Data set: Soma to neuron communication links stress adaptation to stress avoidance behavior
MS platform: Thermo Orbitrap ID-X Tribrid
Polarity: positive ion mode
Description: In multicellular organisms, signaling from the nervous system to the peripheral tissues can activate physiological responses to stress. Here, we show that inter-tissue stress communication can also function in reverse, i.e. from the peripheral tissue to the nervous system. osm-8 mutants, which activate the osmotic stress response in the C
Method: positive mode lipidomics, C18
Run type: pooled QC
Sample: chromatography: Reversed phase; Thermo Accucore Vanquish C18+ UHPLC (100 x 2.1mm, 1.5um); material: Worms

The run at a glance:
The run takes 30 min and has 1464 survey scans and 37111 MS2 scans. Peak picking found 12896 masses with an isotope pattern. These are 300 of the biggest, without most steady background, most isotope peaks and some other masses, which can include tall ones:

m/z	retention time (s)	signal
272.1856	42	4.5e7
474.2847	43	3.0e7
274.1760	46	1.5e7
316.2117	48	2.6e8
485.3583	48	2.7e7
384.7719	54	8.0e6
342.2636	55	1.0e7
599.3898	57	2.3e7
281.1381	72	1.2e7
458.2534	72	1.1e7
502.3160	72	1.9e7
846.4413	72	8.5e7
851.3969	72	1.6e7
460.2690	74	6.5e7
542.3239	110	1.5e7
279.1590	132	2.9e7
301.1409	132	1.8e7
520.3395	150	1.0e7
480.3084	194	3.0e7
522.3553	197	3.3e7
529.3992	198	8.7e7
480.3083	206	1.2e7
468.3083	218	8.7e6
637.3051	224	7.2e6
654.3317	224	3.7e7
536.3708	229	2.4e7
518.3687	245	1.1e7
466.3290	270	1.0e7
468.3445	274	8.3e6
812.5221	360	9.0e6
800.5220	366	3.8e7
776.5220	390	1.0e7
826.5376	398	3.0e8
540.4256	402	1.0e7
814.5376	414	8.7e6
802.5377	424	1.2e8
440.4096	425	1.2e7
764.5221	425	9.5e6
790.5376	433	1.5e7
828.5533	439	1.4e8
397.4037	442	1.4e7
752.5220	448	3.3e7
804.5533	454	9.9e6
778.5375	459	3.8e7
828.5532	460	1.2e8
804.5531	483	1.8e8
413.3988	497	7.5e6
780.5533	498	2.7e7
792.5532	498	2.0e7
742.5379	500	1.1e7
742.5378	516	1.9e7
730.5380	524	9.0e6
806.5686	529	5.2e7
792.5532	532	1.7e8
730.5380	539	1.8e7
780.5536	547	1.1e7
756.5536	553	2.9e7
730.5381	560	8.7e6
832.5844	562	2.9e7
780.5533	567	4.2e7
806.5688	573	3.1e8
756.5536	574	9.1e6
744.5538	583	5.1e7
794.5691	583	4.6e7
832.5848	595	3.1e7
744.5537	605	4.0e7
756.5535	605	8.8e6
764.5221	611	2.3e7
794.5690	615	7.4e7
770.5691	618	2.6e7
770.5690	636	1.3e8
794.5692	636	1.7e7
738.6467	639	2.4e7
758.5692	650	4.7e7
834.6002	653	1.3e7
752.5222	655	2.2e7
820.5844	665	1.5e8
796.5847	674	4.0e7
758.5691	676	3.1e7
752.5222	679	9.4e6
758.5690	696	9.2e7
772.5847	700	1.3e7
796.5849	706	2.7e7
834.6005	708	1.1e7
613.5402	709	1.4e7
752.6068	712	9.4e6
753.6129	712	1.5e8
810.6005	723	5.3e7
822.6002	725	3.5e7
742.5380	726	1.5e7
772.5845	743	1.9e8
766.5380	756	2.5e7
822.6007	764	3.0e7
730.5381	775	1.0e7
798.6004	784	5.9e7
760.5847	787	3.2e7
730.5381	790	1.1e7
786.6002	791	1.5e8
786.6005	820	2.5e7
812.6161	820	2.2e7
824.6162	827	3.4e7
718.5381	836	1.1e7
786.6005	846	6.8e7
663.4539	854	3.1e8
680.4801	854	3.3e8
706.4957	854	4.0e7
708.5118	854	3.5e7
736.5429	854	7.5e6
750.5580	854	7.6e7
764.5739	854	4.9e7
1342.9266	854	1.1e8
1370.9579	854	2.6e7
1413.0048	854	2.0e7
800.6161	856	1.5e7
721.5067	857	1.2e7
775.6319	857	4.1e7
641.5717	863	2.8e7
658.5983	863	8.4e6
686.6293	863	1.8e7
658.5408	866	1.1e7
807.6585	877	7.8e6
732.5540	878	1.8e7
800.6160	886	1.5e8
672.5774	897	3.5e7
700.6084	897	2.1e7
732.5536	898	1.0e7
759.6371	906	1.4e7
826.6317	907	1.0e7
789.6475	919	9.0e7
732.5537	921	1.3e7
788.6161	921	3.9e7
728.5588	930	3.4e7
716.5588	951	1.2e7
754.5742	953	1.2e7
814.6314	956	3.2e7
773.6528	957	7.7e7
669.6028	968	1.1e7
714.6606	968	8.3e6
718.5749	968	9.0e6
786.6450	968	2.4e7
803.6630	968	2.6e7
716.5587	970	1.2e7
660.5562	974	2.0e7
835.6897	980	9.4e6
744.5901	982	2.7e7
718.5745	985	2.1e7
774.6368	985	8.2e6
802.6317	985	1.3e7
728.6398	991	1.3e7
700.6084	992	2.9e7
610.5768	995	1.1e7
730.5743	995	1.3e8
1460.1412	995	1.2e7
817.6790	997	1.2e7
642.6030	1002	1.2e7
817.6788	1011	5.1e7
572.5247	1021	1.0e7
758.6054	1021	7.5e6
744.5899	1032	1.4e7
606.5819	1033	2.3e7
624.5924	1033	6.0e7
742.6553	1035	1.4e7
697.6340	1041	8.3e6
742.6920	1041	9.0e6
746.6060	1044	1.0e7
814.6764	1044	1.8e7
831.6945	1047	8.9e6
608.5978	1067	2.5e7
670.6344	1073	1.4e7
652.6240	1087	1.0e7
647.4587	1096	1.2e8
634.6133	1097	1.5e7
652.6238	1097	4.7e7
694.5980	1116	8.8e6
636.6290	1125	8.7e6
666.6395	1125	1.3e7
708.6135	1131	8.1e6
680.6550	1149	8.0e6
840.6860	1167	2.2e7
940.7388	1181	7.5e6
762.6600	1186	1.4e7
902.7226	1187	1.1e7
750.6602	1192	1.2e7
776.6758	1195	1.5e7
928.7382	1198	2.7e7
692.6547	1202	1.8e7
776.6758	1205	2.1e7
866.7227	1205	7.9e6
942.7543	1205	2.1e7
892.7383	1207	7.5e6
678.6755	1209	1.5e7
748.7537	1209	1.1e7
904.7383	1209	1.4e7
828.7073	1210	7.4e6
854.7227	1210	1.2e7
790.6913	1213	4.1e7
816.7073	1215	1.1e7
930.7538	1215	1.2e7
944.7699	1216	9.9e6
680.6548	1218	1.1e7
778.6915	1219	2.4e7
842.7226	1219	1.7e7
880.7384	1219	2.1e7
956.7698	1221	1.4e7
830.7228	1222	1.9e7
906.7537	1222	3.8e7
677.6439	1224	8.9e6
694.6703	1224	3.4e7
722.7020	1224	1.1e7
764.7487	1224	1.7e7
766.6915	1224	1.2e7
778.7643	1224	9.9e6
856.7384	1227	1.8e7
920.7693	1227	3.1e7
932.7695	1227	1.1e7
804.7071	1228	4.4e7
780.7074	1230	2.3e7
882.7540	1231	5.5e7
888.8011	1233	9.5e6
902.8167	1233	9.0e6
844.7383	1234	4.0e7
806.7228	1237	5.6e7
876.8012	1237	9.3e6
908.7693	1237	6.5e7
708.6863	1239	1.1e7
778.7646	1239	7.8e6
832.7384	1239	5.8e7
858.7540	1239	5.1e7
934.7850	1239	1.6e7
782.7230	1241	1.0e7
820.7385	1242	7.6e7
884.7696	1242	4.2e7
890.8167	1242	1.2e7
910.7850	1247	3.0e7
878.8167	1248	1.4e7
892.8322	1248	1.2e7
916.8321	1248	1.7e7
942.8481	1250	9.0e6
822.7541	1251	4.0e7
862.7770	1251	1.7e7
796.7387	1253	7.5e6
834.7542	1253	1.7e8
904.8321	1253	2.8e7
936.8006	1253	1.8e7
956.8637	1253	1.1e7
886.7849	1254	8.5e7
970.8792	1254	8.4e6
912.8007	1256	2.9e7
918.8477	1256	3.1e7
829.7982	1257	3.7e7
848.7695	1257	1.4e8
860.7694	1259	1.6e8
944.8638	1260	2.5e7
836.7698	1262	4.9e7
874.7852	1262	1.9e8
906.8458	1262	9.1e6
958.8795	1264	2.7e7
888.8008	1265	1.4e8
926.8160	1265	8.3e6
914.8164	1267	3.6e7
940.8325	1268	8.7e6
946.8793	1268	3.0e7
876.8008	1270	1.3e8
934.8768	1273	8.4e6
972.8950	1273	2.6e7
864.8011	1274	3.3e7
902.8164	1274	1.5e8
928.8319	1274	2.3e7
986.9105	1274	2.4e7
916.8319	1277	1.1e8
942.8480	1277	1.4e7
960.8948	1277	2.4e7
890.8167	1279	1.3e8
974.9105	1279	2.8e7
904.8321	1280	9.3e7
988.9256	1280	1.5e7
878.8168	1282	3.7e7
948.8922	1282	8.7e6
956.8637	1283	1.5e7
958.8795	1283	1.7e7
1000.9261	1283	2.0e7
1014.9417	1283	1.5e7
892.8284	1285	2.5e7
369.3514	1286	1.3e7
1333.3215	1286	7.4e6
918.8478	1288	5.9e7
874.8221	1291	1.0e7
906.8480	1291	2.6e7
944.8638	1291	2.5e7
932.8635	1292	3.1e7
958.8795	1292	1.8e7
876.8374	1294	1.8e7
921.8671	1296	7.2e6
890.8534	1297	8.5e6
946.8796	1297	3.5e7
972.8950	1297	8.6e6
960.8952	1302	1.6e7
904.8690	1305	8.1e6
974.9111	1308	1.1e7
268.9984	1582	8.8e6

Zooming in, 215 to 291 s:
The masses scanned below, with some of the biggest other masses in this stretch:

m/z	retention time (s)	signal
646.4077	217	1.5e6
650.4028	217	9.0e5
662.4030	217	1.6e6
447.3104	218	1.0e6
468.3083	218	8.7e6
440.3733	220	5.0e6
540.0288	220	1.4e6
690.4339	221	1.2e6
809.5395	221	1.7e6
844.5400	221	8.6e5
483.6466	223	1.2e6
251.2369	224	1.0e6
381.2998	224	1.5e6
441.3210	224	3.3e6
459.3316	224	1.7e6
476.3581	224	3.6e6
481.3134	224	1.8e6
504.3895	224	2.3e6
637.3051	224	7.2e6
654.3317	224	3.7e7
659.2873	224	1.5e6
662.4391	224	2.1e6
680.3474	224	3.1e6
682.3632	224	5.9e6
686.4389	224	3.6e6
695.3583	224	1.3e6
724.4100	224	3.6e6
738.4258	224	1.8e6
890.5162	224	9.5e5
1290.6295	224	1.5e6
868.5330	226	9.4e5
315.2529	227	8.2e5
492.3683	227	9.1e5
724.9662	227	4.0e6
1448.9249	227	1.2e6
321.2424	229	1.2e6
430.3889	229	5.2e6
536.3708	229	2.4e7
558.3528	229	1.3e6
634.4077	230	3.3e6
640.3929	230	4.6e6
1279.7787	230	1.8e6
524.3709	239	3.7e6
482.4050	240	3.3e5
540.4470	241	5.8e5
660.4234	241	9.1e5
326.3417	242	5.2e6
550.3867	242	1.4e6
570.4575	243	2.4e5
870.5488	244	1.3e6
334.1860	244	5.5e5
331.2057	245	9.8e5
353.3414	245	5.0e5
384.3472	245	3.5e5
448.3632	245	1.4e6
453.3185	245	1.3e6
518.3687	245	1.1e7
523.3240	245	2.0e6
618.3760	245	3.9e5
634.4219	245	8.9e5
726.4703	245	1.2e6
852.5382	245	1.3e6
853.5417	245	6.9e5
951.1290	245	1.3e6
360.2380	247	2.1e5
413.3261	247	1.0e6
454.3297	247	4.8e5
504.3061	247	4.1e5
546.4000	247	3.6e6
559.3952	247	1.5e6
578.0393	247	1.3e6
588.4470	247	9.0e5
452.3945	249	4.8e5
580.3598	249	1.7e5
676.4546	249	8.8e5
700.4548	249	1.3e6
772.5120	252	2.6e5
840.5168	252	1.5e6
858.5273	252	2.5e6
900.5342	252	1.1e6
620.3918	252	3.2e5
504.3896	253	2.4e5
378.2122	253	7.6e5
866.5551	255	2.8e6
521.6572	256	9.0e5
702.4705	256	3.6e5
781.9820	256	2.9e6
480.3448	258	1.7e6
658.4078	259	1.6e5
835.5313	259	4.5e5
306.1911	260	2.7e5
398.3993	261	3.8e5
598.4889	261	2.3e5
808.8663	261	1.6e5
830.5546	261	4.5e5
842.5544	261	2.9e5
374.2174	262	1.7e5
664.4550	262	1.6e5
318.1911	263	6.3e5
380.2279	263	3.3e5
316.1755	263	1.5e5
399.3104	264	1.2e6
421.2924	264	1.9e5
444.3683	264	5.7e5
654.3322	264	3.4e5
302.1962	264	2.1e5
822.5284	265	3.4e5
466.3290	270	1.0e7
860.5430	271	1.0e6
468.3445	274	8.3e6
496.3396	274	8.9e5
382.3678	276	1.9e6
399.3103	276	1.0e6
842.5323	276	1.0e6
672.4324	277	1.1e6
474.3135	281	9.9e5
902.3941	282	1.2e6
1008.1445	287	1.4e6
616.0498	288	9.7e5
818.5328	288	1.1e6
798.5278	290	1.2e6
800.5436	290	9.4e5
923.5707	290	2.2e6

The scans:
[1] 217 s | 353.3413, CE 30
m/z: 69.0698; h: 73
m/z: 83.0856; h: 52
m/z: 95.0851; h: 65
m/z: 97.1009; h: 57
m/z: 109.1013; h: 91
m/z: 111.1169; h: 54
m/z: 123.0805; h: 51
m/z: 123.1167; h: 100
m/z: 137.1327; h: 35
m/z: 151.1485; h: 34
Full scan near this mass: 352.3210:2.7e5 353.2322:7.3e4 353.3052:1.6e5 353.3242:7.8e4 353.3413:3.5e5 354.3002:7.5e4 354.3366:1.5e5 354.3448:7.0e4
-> Ion formula C23H45O2+; adduct and structure open. Estimated probability 0.99.
Peak formulas, by exact mass:
- 69.0698: C5H9+
- 83.0856: C6H11+
- 95.0851: C7H11+
- 97.1009: C7H13+
- 109.1013: C8H13+
- 111.1169: C8H15+
- 123.0805: C8H11O+
- 123.1167: C9H15+
- 137.1327: C10H17+
- 151.1485: C11H19+

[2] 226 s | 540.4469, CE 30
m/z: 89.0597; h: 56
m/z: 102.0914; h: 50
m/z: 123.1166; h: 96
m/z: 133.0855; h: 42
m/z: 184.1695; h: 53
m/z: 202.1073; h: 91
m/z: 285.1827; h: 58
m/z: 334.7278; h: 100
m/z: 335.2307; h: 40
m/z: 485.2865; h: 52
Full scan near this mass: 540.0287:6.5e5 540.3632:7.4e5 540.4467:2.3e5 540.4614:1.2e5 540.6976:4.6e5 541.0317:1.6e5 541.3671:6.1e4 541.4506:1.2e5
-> Ion formula C28H62NO8+; adduct and structure open. A better scan would help confirm this. The spectrum may be mixed.

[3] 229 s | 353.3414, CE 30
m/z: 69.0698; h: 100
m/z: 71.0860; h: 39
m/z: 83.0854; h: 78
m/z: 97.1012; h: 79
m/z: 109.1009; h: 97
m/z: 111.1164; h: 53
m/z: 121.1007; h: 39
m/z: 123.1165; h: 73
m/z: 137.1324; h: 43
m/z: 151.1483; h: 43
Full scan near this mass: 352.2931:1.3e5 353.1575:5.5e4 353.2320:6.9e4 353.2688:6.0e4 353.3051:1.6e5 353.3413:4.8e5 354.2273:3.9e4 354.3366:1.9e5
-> C23H45O2+; most likely C23H44O2 as [M+H]+. No structure assigned. Estimated probability 0.72.
Peak formulas, by exact mass:
- 69.0698: C5H9+
- 71.0860: C5H11+
- 83.0854: C6H11+
- 97.1012: C7H13+
- 109.1009: C8H13+
- 111.1164: C8H15+
- 121.1007: C9H13+
- 123.1165: C9H15+
- 137.1324: C10H17+
- 151.1483: C11H19+

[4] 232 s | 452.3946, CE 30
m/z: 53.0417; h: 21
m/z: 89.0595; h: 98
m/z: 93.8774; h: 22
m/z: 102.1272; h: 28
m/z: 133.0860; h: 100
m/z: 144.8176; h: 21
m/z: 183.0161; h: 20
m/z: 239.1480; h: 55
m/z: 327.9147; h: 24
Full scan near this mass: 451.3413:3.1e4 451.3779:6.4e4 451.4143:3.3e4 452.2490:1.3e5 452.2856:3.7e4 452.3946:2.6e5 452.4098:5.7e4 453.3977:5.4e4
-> Ion formula C24H54NO6+; adduct and structure open. Estimated probability 0.99. Class: Organooxygen compounds.
Peak formulas, by exact mass:
- 239.1480: C10H23O6+

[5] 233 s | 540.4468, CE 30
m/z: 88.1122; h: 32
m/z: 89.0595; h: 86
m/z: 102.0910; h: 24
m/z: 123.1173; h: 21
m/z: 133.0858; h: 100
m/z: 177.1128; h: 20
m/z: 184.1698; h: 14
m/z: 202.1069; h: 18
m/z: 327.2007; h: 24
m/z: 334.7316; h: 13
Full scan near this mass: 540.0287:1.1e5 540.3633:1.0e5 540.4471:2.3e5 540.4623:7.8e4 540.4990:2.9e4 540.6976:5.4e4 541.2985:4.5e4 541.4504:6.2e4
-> Ion formula C28H62NO8+; adduct and structure open. Estimated probability 0.99. Class: Organooxygen compounds.
Peak formulas, by exact mass:
- 123.1173: C9H15+
- 184.1698: C11H22NO+
- 202.1069: C9H16NO4+
- 327.2007: C14H31O8+

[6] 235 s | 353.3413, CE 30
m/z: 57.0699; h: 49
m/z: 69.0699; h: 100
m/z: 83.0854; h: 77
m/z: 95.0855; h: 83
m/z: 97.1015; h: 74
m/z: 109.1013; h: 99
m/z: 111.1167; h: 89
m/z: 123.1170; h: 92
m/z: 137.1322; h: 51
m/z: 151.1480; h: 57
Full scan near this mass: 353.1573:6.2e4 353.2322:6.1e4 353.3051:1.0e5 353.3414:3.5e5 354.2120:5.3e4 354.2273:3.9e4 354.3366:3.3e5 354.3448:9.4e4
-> C23H45O2+; most likely C23H44O2 as [M+H]+. No structure assigned. Estimated probability 0.85.
Peak formulas, by exact mass:
- 57.0699: C4H9+
- 69.0699: C5H9+
- 83.0854: C6H11+
- 95.0855: C7H11+
- 97.1015: C7H13+
- 109.1013: C8H13+
- 111.1167: C8H15+
- 123.1170: C9H15+
- 137.1322: C10H17+
- 151.1480: C11H19+

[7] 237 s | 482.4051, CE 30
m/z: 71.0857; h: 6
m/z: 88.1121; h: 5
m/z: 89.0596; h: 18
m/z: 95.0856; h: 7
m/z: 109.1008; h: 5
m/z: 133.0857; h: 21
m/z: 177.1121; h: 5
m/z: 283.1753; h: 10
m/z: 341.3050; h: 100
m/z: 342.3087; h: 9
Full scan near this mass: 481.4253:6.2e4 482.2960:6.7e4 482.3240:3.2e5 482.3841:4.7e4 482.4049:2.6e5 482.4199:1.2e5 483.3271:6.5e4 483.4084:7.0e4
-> C25H56NO7+; most likely C25H52O7 as [M+NH4]+. No structure assigned. Much of the strong signal is not assigned to this ion. The spectrum may be mixed.

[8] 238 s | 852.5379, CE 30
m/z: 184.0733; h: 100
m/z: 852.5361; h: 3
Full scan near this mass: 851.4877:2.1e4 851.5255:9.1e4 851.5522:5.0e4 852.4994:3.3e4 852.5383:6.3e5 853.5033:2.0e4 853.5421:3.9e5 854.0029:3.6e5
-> Best ion formula, uncertain: C46H79NO11P+. Estimated probability 0.81. Class: Glycerophospholipids.
Peak formulas, by exact mass:
- 184.0733: C5H15NO4P+
- 852.5361: C46H79NO11P+ (precursor)

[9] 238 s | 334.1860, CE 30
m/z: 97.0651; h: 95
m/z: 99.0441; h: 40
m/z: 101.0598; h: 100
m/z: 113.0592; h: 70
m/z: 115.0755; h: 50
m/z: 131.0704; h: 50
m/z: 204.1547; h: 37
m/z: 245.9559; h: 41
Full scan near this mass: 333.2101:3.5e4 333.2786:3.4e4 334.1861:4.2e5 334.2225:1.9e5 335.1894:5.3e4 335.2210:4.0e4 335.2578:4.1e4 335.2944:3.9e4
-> Ion formula C15H28NO7+; adduct and structure open. Estimated probability 0.97.
Peak formulas, by exact mass:
- 97.0651: C6H9O+
- 99.0441: C5H7O2+
- 101.0598: C5H9O2+
- 113.0592: C6H9O2+
- 115.0755: C6H11O2+
- 131.0704: C6H11O3+

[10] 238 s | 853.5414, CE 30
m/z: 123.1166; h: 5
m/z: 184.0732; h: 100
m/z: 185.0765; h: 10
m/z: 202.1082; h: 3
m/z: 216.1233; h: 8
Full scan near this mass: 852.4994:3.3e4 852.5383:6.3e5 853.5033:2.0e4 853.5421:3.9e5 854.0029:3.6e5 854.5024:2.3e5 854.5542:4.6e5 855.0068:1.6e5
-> Best ion formula, uncertain: C46H79NO11P+. Estimated probability 0.79. Class: Glycerophospholipids. The selected precursor is its M+1 isotope peak. The spectrum may be mixed.

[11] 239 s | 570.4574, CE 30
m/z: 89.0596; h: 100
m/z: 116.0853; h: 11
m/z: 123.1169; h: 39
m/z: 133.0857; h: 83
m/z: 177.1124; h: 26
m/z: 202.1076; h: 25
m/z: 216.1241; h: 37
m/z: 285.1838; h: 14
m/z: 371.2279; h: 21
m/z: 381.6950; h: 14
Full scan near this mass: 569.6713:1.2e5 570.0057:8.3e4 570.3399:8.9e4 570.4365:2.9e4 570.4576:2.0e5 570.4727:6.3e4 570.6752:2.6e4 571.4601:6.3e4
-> Ion formula C29H64NO9+; adduct and structure open. Estimated probability 0.95. Class: Organooxygen compounds. A better scan would help confirm this. The spectrum may be mixed.
Peak formulas, by exact mass:
- 89.0596: C4H9O2+
- 123.1169: C9H15+
- 133.0857: C6H13O3+
- 177.1124: C8H17O4+
- 202.1076: C9H16NO4+
- 285.1838: C19H25O2+
- 371.2279: C16H35O9+

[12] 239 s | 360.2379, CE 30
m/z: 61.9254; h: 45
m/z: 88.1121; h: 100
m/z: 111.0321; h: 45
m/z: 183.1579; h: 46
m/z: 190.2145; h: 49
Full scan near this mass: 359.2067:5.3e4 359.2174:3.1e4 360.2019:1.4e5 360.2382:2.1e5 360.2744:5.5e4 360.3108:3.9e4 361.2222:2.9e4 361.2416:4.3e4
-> Best ion formula, uncertain: C18H34NO6+. A better scan would help confirm this. Estimated probability 0.87. The spectrum may be mixed.
Peak formulas, by exact mass:
- 88.1121: C5H14N+
- 111.0321: C5H5NO2+•

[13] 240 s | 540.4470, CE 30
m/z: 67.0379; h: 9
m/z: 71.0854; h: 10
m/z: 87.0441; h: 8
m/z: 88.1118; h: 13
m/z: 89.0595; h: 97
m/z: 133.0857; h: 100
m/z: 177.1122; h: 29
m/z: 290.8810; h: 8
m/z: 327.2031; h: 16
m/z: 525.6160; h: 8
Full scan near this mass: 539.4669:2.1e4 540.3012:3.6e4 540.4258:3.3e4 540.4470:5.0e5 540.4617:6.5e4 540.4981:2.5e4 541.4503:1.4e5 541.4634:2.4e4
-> [M+NH4]+ of C28H58O8; a weak lead is CCCCCCCCCCCCCCOCCOCCOCCOCCOCCOCCOCCO or something close to it. Estimated probability 0.58. Class: Organooxygen compounds.
Peak formulas, by exact mass:
- 71.0854: C5H11+
- 87.0441: C4H7O2+

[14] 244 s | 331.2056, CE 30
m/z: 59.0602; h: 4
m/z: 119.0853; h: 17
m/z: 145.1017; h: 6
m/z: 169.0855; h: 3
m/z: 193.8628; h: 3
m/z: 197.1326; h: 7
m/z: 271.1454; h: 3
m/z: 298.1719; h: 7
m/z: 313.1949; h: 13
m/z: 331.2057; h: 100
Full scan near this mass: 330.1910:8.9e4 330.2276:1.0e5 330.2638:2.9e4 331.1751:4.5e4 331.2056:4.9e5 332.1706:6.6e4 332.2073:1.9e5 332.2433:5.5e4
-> C24H27O+; most likely C24H26O as [M+H]+. No structure assigned. Estimated probability 0.94. Class: Benzene and substituted derivatives.
Peak formulas, by exact mass:
- 119.0853: C9H11+
- 145.1017: C11H13+
- 197.1326: C15H17+
- 298.1719: C23H22+•
- 313.1949: C24H25+
- 331.2057: C24H27O+ (precursor)
Structure candidates for C24H26O [M+H]+, most likely first:
- 2,6-bis[(3,4-dimethylphenyl)methylidene]cyclohexan-1-one, Cc1ccc(C=C2CCCC(=Cc3ccc(C)c(C)c3)C2=O)cc1C, p=28%
- 2,6-bis[(2,4-dimethylphenyl)methylidene]cyclohexan-1-one, Cc1ccc(C=C2CCCC(=Cc3ccc(C)cc3C)C2=O)c(C)c1, p=7%
- Cc1cc(C)cc(C=C2CCCC(=Cc3cc(C)cc(C)c3)C2=O)c1 (in silico), p=5%
- 2,6-bis[(2,5-dimethylphenyl)methylidene]cyclohexan-1-one, Cc1ccc(C)c(C=C2CCCC(=Cc3cc(C)ccc3C)C2=O)c1, p=4%
- other, p=56%

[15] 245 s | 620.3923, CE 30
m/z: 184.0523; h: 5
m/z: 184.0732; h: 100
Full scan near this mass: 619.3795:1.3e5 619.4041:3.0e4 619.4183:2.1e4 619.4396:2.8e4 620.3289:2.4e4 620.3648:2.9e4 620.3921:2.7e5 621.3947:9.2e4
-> Ion formula C31H59NO9P+; adduct and structure open. Estimated probability 0.98. Class: Glycerophospholipids.
Peak formulas, by exact mass:
- 184.0732: C5H15NO4P+

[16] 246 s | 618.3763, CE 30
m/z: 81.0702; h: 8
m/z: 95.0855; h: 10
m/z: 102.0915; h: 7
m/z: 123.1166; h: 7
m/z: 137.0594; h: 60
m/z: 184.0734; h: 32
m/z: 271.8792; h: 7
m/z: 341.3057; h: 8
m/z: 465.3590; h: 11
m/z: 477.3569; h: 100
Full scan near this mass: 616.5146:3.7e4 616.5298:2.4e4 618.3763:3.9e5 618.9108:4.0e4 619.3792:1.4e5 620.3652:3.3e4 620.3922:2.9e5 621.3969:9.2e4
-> Ion formula C31H57NO9P+; adduct and structure open. Estimated probability 0.96. Class: Glycerophospholipids.
Peak formulas, by exact mass:
- 81.0702: C6H9+
- 95.0855: C7H11+
- 102.0915: C5H12NO+
- 123.1166: C9H15+
- 137.0594: C8H9O2+
- 184.0734: C5H15NO4P+
- 477.3569: C29H49O5+

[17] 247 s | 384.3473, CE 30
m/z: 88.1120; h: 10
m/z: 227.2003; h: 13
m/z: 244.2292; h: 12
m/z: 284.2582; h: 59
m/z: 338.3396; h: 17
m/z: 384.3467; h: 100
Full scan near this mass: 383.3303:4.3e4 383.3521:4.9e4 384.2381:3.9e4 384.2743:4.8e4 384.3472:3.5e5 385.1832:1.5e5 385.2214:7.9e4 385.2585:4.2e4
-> C23H46NO3+; most likely C23H45NO3 as [M+H]+. No structure assigned. Estimated probability 0.92.
Peak formulas, by exact mass:
- 88.1120: C5H14N+
- 227.2003: C14H27O2+
- 284.2582: C17H34NO2+
- 384.3467: C23H46NO3+ (precursor)

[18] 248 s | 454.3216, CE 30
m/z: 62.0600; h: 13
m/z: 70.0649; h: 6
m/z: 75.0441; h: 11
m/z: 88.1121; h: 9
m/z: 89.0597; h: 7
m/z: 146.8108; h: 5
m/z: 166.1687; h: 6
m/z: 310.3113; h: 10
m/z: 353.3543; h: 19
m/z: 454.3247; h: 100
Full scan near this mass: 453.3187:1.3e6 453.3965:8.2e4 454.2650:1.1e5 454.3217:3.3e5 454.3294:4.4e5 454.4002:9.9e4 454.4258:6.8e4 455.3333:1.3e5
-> Low-mass fragments fit 89.0597 C4H9O2+, 88.1121 C5H14N+, 75.0441 C3H7O2+, 70.0649 C4H8N+, 62.0600 C2H8NO+. Possible markers: 89.0597 (polyethylene glycol unit), 70.0649 (proline immonium). The spectrum may be mixed.

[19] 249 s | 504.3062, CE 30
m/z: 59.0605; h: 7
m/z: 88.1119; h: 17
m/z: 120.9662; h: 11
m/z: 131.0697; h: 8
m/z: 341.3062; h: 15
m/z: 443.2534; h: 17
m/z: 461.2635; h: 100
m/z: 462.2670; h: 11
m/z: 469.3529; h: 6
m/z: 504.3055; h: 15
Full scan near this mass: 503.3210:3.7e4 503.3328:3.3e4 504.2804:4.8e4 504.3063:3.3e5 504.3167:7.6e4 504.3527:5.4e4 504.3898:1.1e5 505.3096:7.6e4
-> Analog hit: LPE 18:1 | [M+Na]+ | delta +2.0157 | +H2. Ion C23H48NNaO7P+, neutral C23H48NO7P. The scaffold is a hypothesis.
Peak formulas, by exact mass:
- 443.2534: C21H41NaO6P+
- 461.2635: C21H43NaO7P+
- 504.3055: C23H48NNaO7P+ (precursor)

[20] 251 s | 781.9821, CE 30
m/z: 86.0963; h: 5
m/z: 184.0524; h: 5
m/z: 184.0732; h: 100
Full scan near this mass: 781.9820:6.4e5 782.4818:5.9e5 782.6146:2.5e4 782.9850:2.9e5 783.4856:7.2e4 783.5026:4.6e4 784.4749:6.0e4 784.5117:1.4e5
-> Likely multiply charged ion. This ion alone may not settle the call. Estimated probability 0.90.

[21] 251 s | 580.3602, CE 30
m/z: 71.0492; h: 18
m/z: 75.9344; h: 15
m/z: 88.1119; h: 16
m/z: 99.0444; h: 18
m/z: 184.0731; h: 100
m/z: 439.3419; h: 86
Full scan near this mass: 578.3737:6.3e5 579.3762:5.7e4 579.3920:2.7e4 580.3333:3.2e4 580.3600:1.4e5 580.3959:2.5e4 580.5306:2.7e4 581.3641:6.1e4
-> Ion formula C28H55NO9P+; adduct and structure open. Estimated probability 0.96. Class: Glycerophospholipids.
Peak formulas, by exact mass:
- 71.0492: C4H7O+
- 88.1119: C5H14N+
- 99.0444: C5H7O2+
- 184.0731: C5H15NO4P+
- 439.3419: C26H47O5+

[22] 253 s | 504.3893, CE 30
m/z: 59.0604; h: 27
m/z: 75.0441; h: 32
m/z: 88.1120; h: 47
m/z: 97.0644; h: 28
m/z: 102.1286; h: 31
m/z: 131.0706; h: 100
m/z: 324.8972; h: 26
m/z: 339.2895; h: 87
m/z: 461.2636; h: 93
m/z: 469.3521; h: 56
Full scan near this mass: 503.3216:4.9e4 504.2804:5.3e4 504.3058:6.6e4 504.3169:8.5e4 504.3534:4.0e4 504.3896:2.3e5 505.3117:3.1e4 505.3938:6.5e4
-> Ion formula C27H54NO7+; adduct and structure open. Estimated probability 0.99.
Peak formulas, by exact mass:
- 75.0441: C3H7O2+
- 97.0644: C6H9O+
- 131.0706: C6H11O3+
- 339.2895: C21H39O3+
- 469.3521: C27H49O6+

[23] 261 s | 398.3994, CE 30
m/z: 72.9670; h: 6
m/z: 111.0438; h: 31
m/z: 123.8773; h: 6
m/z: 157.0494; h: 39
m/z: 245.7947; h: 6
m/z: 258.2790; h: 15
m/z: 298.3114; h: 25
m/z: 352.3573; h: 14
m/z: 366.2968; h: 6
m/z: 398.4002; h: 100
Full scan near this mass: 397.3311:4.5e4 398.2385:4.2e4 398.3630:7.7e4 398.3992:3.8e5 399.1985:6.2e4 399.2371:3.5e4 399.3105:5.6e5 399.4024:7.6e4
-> Best ion formula, uncertain: C25H52NO2+.

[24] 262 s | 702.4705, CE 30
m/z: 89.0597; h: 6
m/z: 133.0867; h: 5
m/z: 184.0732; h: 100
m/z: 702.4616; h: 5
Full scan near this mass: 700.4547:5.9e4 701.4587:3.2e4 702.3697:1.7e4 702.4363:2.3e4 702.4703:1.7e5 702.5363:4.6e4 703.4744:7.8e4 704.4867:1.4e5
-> Best ion formula, uncertain: C37H69NO9P+.
Peak formulas, by exact mass:
- 184.0732: C5H15NO4P+
- 702.4616: C37H69NO9P+ (precursor)

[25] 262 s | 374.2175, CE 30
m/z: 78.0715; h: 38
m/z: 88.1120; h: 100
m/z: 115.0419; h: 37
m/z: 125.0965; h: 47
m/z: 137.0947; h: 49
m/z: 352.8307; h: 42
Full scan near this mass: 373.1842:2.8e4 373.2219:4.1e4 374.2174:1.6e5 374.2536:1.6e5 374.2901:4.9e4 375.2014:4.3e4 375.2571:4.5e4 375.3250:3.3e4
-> Best ion formula, uncertain: C18H32NO7+. A better scan would help confirm this. Estimated probability 0.83. The spectrum may be mixed.
Peak formulas, by exact mass:
- 88.1120: C5H14N+
- 115.0419: C8H5N+•
- 125.0965: C8H13O+

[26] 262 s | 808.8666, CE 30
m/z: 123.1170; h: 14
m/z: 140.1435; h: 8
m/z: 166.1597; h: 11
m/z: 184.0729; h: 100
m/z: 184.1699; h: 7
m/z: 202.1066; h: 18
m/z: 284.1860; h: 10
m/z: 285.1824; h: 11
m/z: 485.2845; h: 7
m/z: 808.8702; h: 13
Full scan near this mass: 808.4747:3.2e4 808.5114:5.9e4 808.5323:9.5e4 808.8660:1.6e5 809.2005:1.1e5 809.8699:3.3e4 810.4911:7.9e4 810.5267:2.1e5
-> Low-mass fragments fit 140.1435 C9H18N+, 123.1170 C9H15+. The spectrum may be mixed.

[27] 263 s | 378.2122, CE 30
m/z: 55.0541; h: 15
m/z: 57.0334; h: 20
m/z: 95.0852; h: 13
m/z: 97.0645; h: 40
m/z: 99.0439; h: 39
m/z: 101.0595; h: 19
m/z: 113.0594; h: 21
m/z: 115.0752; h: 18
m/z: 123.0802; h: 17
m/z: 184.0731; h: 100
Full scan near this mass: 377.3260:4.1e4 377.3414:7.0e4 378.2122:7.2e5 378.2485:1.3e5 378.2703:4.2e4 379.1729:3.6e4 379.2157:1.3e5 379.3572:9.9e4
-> Low-mass fragments fit 123.0802 C8H11O+, 115.0752 C6H11O2+, 113.0594 C6H9O2+, 101.0595 C5H9O2+, 99.0439 C5H7O2+, 97.0645 C6H9O+, 95.0852 C7H11+, 57.0334 C3H5O+, 55.0541 C4H7+.

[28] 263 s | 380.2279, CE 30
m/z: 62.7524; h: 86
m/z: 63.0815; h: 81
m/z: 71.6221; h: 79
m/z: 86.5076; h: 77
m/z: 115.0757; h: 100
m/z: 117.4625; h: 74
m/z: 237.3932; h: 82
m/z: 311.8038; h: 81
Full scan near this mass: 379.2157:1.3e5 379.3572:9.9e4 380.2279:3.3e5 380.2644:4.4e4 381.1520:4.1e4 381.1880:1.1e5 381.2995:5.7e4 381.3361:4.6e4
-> Best ion formula, uncertain: C17H34NO8+. This ion alone may not settle the call. Much of the strong signal is not assigned to this ion.

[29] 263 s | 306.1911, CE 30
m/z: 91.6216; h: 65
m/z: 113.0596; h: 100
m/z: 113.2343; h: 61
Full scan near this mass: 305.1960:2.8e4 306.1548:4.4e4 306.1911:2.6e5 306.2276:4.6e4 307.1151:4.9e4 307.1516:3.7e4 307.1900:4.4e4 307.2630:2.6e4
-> Best ion formula, uncertain: C14H28NO6+. A better scan would help confirm this. Much of the strong signal is not assigned to this ion.

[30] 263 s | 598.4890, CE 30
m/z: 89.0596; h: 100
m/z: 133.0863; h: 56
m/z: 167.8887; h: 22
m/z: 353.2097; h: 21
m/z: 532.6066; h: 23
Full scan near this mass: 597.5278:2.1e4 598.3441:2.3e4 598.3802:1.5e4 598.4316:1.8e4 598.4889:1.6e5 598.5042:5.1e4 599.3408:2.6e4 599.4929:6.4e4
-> C31H68NO9+; most likely C31H64O9 as [M+NH4]+. No structure assigned. Estimated probability 0.70.
Structure candidates for C31H64O9 [M+NH4]+, most likely first:
- CCCCCCCCCCCCCCCOCCOCCOCCOCCOCCOCCOCCOCCO, p=18%
- CCCCCCCCOCCOCCOCCOCCOCCOCCOCCOCCOCCCCCCC, p=4%
- other, p=78%

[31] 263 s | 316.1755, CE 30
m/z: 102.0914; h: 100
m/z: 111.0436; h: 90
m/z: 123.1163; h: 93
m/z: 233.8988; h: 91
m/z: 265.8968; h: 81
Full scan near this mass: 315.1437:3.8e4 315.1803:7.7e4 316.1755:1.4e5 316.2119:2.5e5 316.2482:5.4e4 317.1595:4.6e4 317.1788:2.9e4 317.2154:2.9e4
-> Best ion formula, uncertain: C15H26NO6+. A better scan would help confirm this. Estimated probability 0.87. The spectrum may be mixed.
Peak formulas, by exact mass:
- 102.0914: C5H12NO+
- 111.0436: C6H7O2+
- 123.1163: C9H15+

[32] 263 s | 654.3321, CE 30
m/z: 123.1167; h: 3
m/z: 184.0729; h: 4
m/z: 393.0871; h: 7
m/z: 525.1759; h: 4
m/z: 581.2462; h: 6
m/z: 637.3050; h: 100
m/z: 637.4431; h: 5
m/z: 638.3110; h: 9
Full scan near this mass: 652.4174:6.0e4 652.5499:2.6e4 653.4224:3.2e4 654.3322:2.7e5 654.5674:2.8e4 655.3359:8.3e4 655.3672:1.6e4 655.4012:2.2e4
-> Best ion formula, uncertain: C33H54NO8P2+. This spectrum alone may not be enough to confirm it. Estimated probability 0.67.
Peak formulas, by exact mass:
- 184.0729: C5H15NO4P+
- 637.3050: C33H51O8P2+
Structure candidates for C33H50O8P2 [M+NH4]+, most likely first:
- CC(C)(C)c1ccc(OP2(=O)OCC3(CO2)COP(=O)(Oc2ccc(C(C)(C)C)cc2C(C)(C)C)OC3)c(C(C)(C)C)c1, p=34%
- other, p=66%

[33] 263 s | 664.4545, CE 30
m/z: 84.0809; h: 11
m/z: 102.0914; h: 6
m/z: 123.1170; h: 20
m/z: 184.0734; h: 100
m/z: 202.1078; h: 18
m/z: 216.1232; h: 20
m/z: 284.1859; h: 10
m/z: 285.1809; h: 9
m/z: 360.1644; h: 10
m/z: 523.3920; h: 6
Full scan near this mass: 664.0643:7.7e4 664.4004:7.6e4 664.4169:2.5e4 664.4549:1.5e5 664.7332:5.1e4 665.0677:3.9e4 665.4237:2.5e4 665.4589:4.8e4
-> Probably PS O-28:1, C34H66NO9P, as [M+H]+. Estimated probability 0.76. The spectrum may be mixed.
Peak formulas, by exact mass:
- 84.0809: C5H10N+
- 102.0914: C5H12NO+
- 123.1170: C9H15+
- 184.0734: C5H15NO4P+
- 202.1078: C9H16NO4+
- 216.1232: C10H18NO4+
- 284.1859: C15H26NO4+

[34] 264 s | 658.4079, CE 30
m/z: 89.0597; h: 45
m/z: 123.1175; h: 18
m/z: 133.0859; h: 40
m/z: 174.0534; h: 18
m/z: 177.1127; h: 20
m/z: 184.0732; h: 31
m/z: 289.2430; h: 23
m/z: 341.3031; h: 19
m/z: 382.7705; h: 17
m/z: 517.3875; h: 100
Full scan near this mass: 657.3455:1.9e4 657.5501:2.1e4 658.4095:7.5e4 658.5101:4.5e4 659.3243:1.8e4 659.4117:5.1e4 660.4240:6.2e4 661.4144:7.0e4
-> Best ion formula, uncertain: C34H61NO9P+. Estimated probability 0.64.
Peak formulas, by exact mass:
- 123.1175: C9H15+
- 184.0732: C5H15NO4P+
- 517.3875: C32H53O5+

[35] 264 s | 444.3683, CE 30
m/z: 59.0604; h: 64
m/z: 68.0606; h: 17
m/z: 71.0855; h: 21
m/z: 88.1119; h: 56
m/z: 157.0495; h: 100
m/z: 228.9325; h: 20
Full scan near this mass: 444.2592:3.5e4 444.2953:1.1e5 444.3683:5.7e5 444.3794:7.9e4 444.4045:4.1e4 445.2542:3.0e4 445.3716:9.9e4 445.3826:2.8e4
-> Low-mass fragments fit 157.0495 C7H9O4+, 88.1119 C5H14N+, 71.0855 C5H11+, 59.0604 C2H7N2+.

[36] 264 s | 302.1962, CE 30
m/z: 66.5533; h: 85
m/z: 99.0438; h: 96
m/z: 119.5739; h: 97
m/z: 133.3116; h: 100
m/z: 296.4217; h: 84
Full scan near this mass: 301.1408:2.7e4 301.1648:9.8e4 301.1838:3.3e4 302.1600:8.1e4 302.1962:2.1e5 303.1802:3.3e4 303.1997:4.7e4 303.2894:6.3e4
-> Ion formula C15H28NO5+; adduct and structure open. A better scan would help confirm this. Much of the strong signal is not assigned to this ion.

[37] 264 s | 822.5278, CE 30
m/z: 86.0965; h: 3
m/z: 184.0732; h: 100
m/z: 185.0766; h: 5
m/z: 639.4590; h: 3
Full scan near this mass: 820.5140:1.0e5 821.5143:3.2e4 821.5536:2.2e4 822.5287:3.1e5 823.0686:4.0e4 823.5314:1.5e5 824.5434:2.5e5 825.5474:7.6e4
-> Best ion formula, uncertain: C45H77NO10P+.
Peak formulas, by exact mass:
- 184.0732: C5H15NO4P+

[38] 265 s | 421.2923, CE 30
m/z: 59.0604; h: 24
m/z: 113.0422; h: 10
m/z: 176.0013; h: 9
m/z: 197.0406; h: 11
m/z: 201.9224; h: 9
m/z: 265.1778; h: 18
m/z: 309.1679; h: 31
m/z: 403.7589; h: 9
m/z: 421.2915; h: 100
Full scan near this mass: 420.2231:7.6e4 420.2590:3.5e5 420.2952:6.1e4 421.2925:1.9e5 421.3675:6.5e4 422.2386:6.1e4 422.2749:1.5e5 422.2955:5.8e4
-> Best ion formula, uncertain: C23H42NaO5+. This ion alone may not settle the call.

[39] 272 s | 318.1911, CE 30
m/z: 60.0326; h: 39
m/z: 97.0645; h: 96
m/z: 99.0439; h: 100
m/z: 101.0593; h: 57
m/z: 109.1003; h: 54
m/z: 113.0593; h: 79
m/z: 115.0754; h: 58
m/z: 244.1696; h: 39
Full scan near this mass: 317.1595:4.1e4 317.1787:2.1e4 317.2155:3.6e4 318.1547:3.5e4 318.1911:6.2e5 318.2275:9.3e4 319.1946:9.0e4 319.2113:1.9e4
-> Best ion formula, uncertain: C15H28NO6+. Estimated probability 0.87.
Peak formulas, by exact mass:
- 97.0645: C6H9O+
- 99.0439: C5H7O2+
- 101.0593: C5H9O2+
- 109.1003: C8H13+
- 113.0593: C6H9O2+
- 115.0754: C6H11O2+

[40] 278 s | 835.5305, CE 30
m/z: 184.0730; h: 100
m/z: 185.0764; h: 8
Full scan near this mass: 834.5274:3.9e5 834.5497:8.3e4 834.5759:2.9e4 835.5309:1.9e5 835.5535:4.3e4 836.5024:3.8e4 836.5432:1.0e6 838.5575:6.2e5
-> C46H77NO10P+; most likely C46H76NO10P as [M+H]+. No structure assigned. The selected precursor is its M+1 isotope peak. Estimated probability 0.70.

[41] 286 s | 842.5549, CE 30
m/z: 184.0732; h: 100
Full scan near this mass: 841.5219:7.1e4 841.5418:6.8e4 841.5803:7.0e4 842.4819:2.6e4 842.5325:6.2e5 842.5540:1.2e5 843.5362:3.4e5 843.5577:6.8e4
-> Best ion formula, uncertain: C45H81NO11P+. Estimated probability 0.58. The spectrum may be mixed.
Peak formulas, by exact mass:
- 184.0732: C5H15NO4P+

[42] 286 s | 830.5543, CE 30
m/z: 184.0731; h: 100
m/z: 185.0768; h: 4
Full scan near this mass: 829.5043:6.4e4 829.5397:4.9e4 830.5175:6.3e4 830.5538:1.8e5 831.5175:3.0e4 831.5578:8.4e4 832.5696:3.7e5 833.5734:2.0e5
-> Best ion formula, uncertain: C44H81NO11P+. Estimated probability 0.69.
Peak formulas, by exact mass:
- 184.0731: C5H15NO4P+

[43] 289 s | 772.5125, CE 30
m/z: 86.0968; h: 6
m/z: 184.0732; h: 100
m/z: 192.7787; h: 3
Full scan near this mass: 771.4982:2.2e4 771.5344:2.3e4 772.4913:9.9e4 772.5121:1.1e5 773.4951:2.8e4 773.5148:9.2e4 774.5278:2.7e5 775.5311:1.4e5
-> Probably PS 35:3, C41H74NO10P, as [M+H]+. Estimated probability 0.72.
Peak formulas, by exact mass:
- 86.0968: C5H12N+
- 184.0732: C5H15NO4P+

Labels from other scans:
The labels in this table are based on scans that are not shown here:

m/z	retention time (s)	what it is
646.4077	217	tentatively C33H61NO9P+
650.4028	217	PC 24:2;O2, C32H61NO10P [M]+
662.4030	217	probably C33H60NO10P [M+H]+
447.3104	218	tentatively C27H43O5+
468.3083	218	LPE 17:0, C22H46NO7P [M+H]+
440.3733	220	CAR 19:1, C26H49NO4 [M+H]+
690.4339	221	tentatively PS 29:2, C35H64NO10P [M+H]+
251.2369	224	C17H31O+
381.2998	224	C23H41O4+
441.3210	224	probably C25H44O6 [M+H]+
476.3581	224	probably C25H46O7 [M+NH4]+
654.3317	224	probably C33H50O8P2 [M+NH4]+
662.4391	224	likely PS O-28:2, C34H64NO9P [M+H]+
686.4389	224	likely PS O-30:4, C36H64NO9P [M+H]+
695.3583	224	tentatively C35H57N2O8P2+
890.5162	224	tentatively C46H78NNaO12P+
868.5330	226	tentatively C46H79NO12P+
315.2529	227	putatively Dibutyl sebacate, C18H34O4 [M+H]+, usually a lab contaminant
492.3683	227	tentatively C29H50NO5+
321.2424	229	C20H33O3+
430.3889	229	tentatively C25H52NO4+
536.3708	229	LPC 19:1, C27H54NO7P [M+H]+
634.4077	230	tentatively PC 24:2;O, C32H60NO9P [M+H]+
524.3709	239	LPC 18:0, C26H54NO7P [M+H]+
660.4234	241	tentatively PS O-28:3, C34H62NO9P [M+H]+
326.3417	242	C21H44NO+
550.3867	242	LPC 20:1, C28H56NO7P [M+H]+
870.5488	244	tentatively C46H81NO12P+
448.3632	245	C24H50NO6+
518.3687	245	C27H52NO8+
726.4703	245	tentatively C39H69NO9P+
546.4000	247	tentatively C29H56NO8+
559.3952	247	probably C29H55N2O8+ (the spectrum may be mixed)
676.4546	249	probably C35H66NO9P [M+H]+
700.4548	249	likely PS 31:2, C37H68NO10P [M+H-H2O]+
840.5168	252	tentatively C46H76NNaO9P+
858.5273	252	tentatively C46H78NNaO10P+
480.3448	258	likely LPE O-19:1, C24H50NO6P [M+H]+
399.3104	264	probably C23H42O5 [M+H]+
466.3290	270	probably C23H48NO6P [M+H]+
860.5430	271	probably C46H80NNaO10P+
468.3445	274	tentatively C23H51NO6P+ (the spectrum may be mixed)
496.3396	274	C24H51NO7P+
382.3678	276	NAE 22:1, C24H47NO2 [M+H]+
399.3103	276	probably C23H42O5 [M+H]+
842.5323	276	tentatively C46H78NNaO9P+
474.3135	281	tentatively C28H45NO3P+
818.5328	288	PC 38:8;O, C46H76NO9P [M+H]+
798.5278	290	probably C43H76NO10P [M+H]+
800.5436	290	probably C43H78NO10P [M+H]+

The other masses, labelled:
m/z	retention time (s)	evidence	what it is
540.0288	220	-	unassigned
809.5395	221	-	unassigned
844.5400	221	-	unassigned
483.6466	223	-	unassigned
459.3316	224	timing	probably [M+H]+ of the molecule that gives 476.3581 (C25H46O7)
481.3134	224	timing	probably [M+Na]+ of the molecule that gives 476.3581 (C25H46O7)
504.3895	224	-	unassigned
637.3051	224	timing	probably [M+H]+ of the molecule that gives 654.3317 (C33H50O8P2)
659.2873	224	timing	probably [M+Na]+ of the molecule that gives 654.3317 (C33H50O8P2)
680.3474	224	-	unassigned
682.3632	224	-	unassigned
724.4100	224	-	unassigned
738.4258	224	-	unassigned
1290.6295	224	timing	probably [2M+NH4]+ of the molecule that gives 654.3317 (C33H50O8P2)
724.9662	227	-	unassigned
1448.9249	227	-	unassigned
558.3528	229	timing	probably [M+Na]+ of the molecule that gives 536.3708 (LPC 19:1)
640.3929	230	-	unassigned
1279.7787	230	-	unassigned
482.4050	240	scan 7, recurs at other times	probably C25H52O7 [M+NH4]+ (the spectrum may be mixed) (perhaps background, or a peak's tail)
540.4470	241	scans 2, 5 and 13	tentatively CCCCCCCCCCCCCCOCCOCCOCCOCCOCCOCCOCCO or an isomer, C28H58O8 [M+NH4]+, usually a lab contaminant
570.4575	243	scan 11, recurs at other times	probably C29H64NO9+ (the spectrum may be mixed) (perhaps background, or a peak's tail)
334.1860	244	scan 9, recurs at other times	C15H28NO7+ (perhaps background, or a peak's tail)
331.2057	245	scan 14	probably C24H26O [M+H]+
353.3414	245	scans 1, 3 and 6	probably C23H44O2 [M+H]+
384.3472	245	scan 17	probably C23H45NO3 [M+H]+
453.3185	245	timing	probably [M+Na]+ of the molecule that gives 448.3632 (C24H46O6)
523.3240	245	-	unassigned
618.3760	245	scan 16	C31H57NO9P+
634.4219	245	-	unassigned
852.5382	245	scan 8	tentatively C46H79NO11P+
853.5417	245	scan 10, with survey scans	probably an isotope peak of 852.5382
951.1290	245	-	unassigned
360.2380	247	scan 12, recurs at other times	tentatively C18H34NO6+ (the spectrum may be mixed) (perhaps background, or a peak's tail)
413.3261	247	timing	probably [M+H-H2O]+ of the molecule that gives 448.3632 (C24H46O6)
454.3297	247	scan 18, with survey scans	probably an isotope peak of 453.3185
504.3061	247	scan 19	probably C23H48NO7P [M+Na]+
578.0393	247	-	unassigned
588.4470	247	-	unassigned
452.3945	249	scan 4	C24H54NO6+
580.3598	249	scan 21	C28H55NO9P+
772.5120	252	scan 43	likely PS 35:3, C41H74NO10P [M+H]+
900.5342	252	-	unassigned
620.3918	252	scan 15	C31H59NO9P+
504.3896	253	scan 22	C27H54NO7+
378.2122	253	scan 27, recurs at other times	unassigned (perhaps background, or a peak's tail)
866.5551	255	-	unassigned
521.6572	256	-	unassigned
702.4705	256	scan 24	tentatively C37H69NO9P+
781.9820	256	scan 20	probably a multiply charged ion
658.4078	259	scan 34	tentatively C34H61NO9P+
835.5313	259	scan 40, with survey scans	probably an isotope peak of 834.5280
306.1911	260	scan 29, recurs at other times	tentatively C14H28NO6+ (the spectrum may be mixed) (perhaps background, or a peak's tail)
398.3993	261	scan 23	tentatively C25H52NO2+
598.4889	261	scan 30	probably C31H64O9 [M+NH4]+
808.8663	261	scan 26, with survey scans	probably an isotope peak of 808.5326
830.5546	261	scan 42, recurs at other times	tentatively C44H81NO11P+ (perhaps background, or a peak's tail)
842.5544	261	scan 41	tentatively C45H81NO11P+ (the spectrum may be mixed)
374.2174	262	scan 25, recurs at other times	tentatively C18H32NO7+ (the spectrum may be mixed) (perhaps background, or a peak's tail)
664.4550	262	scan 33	likely PS O-28:1, C34H66NO9P [M+H]+ (the spectrum may be mixed)
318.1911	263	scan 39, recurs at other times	tentatively C15H28NO6+ (perhaps background, or a peak's tail)
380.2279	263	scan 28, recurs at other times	tentatively C17H34NO8+ (the spectrum may be mixed) (perhaps background, or a peak's tail)
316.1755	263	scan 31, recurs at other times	tentatively C15H26NO6+ (the spectrum may be mixed) (perhaps background, or a peak's tail)
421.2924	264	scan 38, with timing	probably [M+Na]+ of the molecule that gives 399.3104 (C23H42O5)
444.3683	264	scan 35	unassigned
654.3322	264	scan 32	tentatively C33H54NO8P2+
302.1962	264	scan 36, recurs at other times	probably C15H28NO5+ (the spectrum may be mixed) (perhaps background, or a peak's tail)
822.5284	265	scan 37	tentatively C45H77NO10P+
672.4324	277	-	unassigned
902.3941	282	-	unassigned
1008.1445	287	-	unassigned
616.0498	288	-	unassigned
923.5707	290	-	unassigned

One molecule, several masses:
- At 224 s, 4 masses probably come from one molecule, C33H50O8P2: 654.3317 [M+NH4]+, 637.3051 [M+H]+, 659.2873 [M+Na]+ and 1290.6295 [2M+NH4]+.
- At 224 s, 3 masses probably come from one molecule, C25H46O7: 476.3581 [M+NH4]+, 459.3316 [M+H]+ and 481.3134 [M+Na]+.
- At 229 s, 2 masses probably come from one molecule, LPC 19:1 (C27H54NO7P): 536.3708 [M+H]+ and 558.3528 [M+Na]+.
- At 245 s, 3 masses probably come from one molecule, C24H46O6: 448.3632 [M+NH4]+, 453.3185 [M+Na]+ and 413.3261 [M+H-H2O]+.
- At 264 s, 2 masses probably come from one molecule, C23H42O5: 399.3104 [M+H]+ and 421.2924 [M+Na]+.